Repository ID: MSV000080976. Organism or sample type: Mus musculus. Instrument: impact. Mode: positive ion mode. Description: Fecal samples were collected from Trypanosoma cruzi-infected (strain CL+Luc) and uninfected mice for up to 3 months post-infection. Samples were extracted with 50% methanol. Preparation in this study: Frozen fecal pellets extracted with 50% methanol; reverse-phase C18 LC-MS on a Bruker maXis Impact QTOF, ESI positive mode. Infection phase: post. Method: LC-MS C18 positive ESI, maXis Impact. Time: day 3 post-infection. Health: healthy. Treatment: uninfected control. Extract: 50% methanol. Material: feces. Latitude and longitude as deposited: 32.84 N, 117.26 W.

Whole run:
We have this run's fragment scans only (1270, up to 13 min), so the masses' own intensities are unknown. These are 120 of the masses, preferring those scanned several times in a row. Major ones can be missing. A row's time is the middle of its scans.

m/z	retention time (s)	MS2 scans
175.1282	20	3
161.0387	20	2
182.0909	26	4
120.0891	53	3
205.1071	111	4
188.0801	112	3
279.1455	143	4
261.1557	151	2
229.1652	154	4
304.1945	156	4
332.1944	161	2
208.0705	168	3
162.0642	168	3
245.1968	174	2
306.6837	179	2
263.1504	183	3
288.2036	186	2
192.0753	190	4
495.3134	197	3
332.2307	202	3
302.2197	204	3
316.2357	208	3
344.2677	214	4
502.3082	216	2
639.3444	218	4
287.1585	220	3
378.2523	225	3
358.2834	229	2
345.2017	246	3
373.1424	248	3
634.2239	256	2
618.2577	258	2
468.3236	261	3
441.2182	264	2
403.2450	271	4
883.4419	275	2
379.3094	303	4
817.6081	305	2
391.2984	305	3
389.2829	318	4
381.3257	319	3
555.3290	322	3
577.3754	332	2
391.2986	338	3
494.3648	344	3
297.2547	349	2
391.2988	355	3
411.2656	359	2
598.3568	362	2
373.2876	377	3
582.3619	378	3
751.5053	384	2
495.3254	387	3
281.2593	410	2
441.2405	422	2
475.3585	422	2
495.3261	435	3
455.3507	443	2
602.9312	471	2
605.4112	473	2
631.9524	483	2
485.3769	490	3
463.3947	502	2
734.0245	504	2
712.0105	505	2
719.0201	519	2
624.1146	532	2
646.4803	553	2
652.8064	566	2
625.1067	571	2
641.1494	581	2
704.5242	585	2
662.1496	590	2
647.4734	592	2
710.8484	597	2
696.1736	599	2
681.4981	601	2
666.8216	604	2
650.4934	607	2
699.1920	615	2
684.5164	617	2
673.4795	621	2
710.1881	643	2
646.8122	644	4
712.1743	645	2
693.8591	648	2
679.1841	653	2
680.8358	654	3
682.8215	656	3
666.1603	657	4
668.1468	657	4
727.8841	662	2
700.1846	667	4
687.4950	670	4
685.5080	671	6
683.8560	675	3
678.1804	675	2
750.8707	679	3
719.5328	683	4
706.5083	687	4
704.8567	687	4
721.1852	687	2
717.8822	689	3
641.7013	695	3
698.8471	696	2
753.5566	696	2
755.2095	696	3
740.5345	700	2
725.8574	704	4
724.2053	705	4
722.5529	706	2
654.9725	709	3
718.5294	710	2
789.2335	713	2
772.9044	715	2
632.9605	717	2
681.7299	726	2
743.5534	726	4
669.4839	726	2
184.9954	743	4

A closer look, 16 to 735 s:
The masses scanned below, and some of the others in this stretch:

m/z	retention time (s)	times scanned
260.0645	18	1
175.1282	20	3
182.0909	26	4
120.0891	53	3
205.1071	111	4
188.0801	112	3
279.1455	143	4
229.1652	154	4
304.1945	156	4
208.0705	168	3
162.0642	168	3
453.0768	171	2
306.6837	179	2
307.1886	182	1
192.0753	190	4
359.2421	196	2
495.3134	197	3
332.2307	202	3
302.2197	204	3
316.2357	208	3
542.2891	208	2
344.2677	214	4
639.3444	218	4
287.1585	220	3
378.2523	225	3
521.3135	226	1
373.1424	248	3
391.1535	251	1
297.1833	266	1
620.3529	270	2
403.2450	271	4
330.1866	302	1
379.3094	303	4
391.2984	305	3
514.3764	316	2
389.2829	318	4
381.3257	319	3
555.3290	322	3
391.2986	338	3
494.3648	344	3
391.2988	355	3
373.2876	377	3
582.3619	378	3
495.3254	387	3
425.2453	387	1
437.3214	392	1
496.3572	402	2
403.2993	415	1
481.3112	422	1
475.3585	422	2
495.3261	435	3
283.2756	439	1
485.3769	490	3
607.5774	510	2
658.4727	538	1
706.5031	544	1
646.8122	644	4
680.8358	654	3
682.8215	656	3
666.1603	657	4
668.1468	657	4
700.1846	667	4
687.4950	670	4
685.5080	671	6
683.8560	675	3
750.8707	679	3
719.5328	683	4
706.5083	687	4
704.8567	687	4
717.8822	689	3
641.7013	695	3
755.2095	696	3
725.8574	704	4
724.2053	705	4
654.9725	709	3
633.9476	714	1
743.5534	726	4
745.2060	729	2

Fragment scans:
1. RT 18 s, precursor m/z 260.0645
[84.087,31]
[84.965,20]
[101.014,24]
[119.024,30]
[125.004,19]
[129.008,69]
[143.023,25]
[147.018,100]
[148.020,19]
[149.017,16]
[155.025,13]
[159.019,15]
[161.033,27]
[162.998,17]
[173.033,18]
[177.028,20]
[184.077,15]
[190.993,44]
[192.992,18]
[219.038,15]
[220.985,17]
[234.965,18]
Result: No annotation.

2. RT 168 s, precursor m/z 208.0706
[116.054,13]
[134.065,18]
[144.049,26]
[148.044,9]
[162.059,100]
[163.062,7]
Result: Formula C7H8F3N3O ([M+H]+), rings plus double bonds: 4. No structure assigned.

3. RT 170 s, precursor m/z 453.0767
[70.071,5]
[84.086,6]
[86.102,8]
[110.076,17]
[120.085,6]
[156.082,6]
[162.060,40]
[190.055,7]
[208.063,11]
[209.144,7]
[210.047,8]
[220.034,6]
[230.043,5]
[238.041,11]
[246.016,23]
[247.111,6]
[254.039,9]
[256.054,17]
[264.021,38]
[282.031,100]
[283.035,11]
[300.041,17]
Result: Formula candidates: C14H21N4O9S2+ 0.08.

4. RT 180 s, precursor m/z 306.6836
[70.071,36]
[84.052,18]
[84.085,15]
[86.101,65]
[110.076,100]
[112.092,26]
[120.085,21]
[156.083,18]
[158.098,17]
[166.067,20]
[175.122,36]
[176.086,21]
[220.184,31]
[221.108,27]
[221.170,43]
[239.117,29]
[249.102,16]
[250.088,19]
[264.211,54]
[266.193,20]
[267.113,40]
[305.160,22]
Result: No confident match or formula.

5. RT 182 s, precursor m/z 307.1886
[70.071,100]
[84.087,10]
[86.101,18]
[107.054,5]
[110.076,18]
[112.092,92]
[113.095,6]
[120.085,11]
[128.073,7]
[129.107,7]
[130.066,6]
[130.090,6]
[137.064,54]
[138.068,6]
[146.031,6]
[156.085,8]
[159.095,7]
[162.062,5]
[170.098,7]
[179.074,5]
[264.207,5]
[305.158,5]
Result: No annotation.

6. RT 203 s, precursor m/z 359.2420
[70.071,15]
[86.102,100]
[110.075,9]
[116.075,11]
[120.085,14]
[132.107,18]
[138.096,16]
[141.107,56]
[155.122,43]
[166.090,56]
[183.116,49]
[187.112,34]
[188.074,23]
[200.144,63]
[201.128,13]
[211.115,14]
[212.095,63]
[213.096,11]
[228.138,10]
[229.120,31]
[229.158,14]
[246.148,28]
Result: Not annotated.

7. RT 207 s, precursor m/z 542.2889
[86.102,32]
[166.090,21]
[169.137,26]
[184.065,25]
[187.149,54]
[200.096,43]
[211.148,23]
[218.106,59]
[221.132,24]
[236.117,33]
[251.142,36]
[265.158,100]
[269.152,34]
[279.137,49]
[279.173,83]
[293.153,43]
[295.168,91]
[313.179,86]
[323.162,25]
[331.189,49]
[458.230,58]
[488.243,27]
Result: Formula candidates: C27H45NO8P+ 0.11.

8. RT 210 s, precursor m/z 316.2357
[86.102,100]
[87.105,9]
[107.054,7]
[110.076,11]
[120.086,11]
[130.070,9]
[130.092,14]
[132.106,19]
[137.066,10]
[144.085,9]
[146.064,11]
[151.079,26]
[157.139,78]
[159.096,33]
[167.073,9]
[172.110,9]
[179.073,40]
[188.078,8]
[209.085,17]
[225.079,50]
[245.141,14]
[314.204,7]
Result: Unknown.

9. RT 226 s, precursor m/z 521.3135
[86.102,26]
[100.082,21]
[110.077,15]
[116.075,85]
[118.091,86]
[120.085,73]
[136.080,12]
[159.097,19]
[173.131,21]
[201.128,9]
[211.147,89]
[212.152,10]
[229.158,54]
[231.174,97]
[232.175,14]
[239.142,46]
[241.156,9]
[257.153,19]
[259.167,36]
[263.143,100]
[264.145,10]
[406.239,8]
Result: Unassigned.

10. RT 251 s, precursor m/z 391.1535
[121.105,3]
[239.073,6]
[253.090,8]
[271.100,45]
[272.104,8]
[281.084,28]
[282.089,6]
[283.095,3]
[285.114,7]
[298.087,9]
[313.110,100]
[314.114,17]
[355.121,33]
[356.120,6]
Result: Likely metal adduct ion. Estimated probability 0.56.

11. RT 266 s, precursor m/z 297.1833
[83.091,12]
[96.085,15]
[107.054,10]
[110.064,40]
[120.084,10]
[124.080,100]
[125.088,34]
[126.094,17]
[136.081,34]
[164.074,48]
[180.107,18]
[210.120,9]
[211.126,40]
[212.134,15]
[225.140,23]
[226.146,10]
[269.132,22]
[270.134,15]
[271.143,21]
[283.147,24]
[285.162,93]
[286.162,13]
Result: Ion formula probably C18H26NaO2+. Another ion of the same compound would help confirm this. Much of the strong signal is not assigned to this ion.

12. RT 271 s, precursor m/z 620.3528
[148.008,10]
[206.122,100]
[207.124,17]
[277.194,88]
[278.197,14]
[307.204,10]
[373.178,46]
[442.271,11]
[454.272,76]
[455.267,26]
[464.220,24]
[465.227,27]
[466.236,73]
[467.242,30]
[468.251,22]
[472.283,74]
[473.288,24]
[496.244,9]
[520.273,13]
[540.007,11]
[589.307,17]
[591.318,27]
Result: Formula only (level 4): C37H42FN7O, [M+H]+.
Peak assignments:
- 277.194 = C21H25+
- 307.204 = C15H24FN6+
- 373.178 = C21H21N6O+
- 455.267 = C29H32FN4+
- 589.307 = C36H38FN6O+ (loss of CH5N)

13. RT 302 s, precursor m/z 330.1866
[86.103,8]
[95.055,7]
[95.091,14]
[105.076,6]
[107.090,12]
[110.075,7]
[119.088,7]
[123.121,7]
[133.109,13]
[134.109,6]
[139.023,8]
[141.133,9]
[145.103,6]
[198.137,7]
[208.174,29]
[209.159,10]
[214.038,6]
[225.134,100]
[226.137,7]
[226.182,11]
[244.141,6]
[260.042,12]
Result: No annotation.

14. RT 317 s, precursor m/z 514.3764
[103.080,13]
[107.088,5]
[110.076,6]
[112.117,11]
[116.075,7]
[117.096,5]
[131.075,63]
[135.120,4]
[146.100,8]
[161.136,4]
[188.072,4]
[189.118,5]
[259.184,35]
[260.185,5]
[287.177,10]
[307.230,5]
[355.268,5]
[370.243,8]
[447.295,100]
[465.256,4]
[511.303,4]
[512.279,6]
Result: Ion formula probably C28H52NO7+.

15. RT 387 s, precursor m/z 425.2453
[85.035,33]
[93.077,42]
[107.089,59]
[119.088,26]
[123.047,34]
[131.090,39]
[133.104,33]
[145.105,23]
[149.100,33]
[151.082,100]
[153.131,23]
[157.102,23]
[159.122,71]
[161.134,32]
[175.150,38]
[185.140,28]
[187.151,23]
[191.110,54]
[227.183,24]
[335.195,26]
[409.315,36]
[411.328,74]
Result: Not annotated.

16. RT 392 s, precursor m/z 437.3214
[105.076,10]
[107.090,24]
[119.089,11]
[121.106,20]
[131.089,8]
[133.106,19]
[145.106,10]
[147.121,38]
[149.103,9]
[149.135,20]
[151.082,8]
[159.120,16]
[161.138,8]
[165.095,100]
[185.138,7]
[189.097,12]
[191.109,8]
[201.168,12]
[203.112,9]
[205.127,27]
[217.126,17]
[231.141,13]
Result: No annotation.

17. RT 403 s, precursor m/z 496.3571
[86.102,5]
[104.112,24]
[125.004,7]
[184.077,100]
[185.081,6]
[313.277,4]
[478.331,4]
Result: Formula candidates: C28H51NO4P+ 0.14.

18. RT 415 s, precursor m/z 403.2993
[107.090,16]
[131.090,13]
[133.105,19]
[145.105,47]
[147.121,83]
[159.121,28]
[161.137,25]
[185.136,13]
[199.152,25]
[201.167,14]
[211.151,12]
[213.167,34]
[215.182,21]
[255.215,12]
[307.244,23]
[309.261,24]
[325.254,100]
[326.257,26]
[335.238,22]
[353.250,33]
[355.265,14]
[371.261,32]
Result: Neutral losses: C5H8 to 335.238, C6H6 to 325.254.

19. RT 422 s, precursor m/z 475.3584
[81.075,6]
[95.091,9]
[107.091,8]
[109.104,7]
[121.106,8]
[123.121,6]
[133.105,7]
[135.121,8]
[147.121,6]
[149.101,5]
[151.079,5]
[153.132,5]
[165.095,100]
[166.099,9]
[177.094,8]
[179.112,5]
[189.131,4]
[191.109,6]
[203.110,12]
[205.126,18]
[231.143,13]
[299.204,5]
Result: Formula candidates: C25H51N2O4S+ 0.15.

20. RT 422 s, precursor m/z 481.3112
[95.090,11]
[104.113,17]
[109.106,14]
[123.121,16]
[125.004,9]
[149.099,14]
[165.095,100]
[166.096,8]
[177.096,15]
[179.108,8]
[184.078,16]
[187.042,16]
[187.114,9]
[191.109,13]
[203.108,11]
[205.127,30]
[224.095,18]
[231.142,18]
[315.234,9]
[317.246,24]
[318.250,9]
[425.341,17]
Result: Formula candidates: C26H45N2O4S+ 0.21.

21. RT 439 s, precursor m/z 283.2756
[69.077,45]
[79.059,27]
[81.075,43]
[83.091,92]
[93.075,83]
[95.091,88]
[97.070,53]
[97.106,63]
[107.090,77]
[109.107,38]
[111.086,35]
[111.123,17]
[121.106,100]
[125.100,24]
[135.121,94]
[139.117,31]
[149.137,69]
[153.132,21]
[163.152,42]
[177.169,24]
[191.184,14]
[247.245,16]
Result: Ion formula probably C17H35N2O+. This spectrum alone may not be enough to confirm it. Much of the strong signal is not assigned to this ion.

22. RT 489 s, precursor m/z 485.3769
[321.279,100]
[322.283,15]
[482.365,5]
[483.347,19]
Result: Formula candidates: C28H54O4P+ 0.73. Top candidate: [M+H]+ of C28H53O4P.

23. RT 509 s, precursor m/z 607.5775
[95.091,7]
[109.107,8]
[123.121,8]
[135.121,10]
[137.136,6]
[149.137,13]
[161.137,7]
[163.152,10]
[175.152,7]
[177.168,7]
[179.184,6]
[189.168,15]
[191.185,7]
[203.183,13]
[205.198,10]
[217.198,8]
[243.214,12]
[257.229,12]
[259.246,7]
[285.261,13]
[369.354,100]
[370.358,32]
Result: Formula candidates: C38H75N2O3+ 0.09.

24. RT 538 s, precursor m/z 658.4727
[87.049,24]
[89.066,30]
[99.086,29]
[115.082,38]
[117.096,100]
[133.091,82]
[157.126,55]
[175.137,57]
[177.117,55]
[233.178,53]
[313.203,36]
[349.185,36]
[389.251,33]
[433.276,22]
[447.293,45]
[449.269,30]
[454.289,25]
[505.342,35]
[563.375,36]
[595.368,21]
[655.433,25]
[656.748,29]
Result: Ion formula probably C32H68NO12+. This spectrum alone may not be enough to confirm it. Much of the strong signal is not assigned to this ion.

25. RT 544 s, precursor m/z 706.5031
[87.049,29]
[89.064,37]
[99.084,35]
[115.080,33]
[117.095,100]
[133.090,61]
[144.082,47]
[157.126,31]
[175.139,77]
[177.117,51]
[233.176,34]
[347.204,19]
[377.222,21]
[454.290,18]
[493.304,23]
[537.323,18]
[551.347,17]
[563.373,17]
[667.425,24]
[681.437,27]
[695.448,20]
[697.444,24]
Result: Unassigned.

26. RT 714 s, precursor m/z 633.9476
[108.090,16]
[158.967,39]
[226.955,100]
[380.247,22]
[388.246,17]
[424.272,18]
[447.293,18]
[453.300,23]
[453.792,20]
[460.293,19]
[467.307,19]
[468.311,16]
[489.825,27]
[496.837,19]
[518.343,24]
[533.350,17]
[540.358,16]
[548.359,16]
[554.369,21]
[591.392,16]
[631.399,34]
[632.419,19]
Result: Likely inorganic or metal-containing ion. This scan alone may not settle the call. Estimated probability 0.78.

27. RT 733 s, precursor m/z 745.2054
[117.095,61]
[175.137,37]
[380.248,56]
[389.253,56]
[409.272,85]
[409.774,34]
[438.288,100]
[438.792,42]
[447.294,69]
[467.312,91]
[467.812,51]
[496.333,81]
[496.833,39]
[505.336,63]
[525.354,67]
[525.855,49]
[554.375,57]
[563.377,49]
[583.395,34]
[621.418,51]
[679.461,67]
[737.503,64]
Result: No annotation.

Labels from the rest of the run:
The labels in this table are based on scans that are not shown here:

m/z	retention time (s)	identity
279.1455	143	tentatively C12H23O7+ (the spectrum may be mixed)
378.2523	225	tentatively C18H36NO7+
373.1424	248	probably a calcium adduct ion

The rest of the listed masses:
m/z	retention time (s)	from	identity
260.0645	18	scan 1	unknown
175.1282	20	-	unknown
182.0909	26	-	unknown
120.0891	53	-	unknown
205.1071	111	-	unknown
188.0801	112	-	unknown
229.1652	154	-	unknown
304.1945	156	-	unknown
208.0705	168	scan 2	probably C7H8F3N3O [M+H]+
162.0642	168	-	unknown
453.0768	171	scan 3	unknown
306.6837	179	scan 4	unknown
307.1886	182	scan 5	unknown
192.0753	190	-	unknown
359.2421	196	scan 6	unknown
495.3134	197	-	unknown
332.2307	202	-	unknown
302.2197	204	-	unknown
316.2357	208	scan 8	unknown
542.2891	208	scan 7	unknown
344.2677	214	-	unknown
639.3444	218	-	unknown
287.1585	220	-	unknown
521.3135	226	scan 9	unknown
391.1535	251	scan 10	probably a metal adduct ion
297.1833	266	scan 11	tentatively C18H26NaO2+ (the spectrum may be mixed)
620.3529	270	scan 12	probably C37H42FN7O [M+H]+
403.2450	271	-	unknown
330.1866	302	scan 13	unknown
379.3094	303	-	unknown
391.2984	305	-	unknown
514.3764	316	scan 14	tentatively C28H52NO7+
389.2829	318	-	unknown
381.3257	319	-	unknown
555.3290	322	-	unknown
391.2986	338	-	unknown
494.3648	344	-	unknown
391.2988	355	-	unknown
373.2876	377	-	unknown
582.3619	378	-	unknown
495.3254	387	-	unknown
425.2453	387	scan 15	unknown
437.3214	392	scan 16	unknown
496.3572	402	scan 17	unknown
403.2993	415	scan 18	unknown
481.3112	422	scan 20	unknown
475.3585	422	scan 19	unknown
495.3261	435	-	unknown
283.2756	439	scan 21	tentatively C17H35N2O+ (the spectrum may be mixed)
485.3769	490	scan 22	unknown
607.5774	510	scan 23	unknown
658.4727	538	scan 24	tentatively C32H68NO12+ (the spectrum may be mixed)
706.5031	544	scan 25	unknown
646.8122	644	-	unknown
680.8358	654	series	probably an ethoxylated polymer, one of a series 44.026 Da apart in neutral mass
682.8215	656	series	probably an ethoxylated polymer, one of a series 44.026 Da apart in neutral mass
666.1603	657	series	probably an ethoxylated polymer, one of a series 44.026 Da apart in neutral mass
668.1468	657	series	probably an ethoxylated polymer, one of a series 44.026 Da apart in neutral mass
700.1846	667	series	probably an ethoxylated polymer, one of a series 44.026 Da apart in neutral mass
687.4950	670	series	probably an ethoxylated polymer, one of a series 44.026 Da apart in neutral mass
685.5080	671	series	probably an ethoxylated polymer, one of a series 44.026 Da apart in neutral mass
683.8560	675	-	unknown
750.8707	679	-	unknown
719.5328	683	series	probably an ethoxylated polymer, one of a series 44.026 Da apart in neutral mass
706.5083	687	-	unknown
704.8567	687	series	probably an ethoxylated polymer, one of a series 44.026 Da apart in neutral mass
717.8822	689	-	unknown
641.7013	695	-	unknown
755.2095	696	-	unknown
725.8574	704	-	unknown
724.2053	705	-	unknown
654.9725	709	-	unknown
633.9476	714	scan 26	probably an inorganic or metal-containing ion
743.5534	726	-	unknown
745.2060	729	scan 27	unknown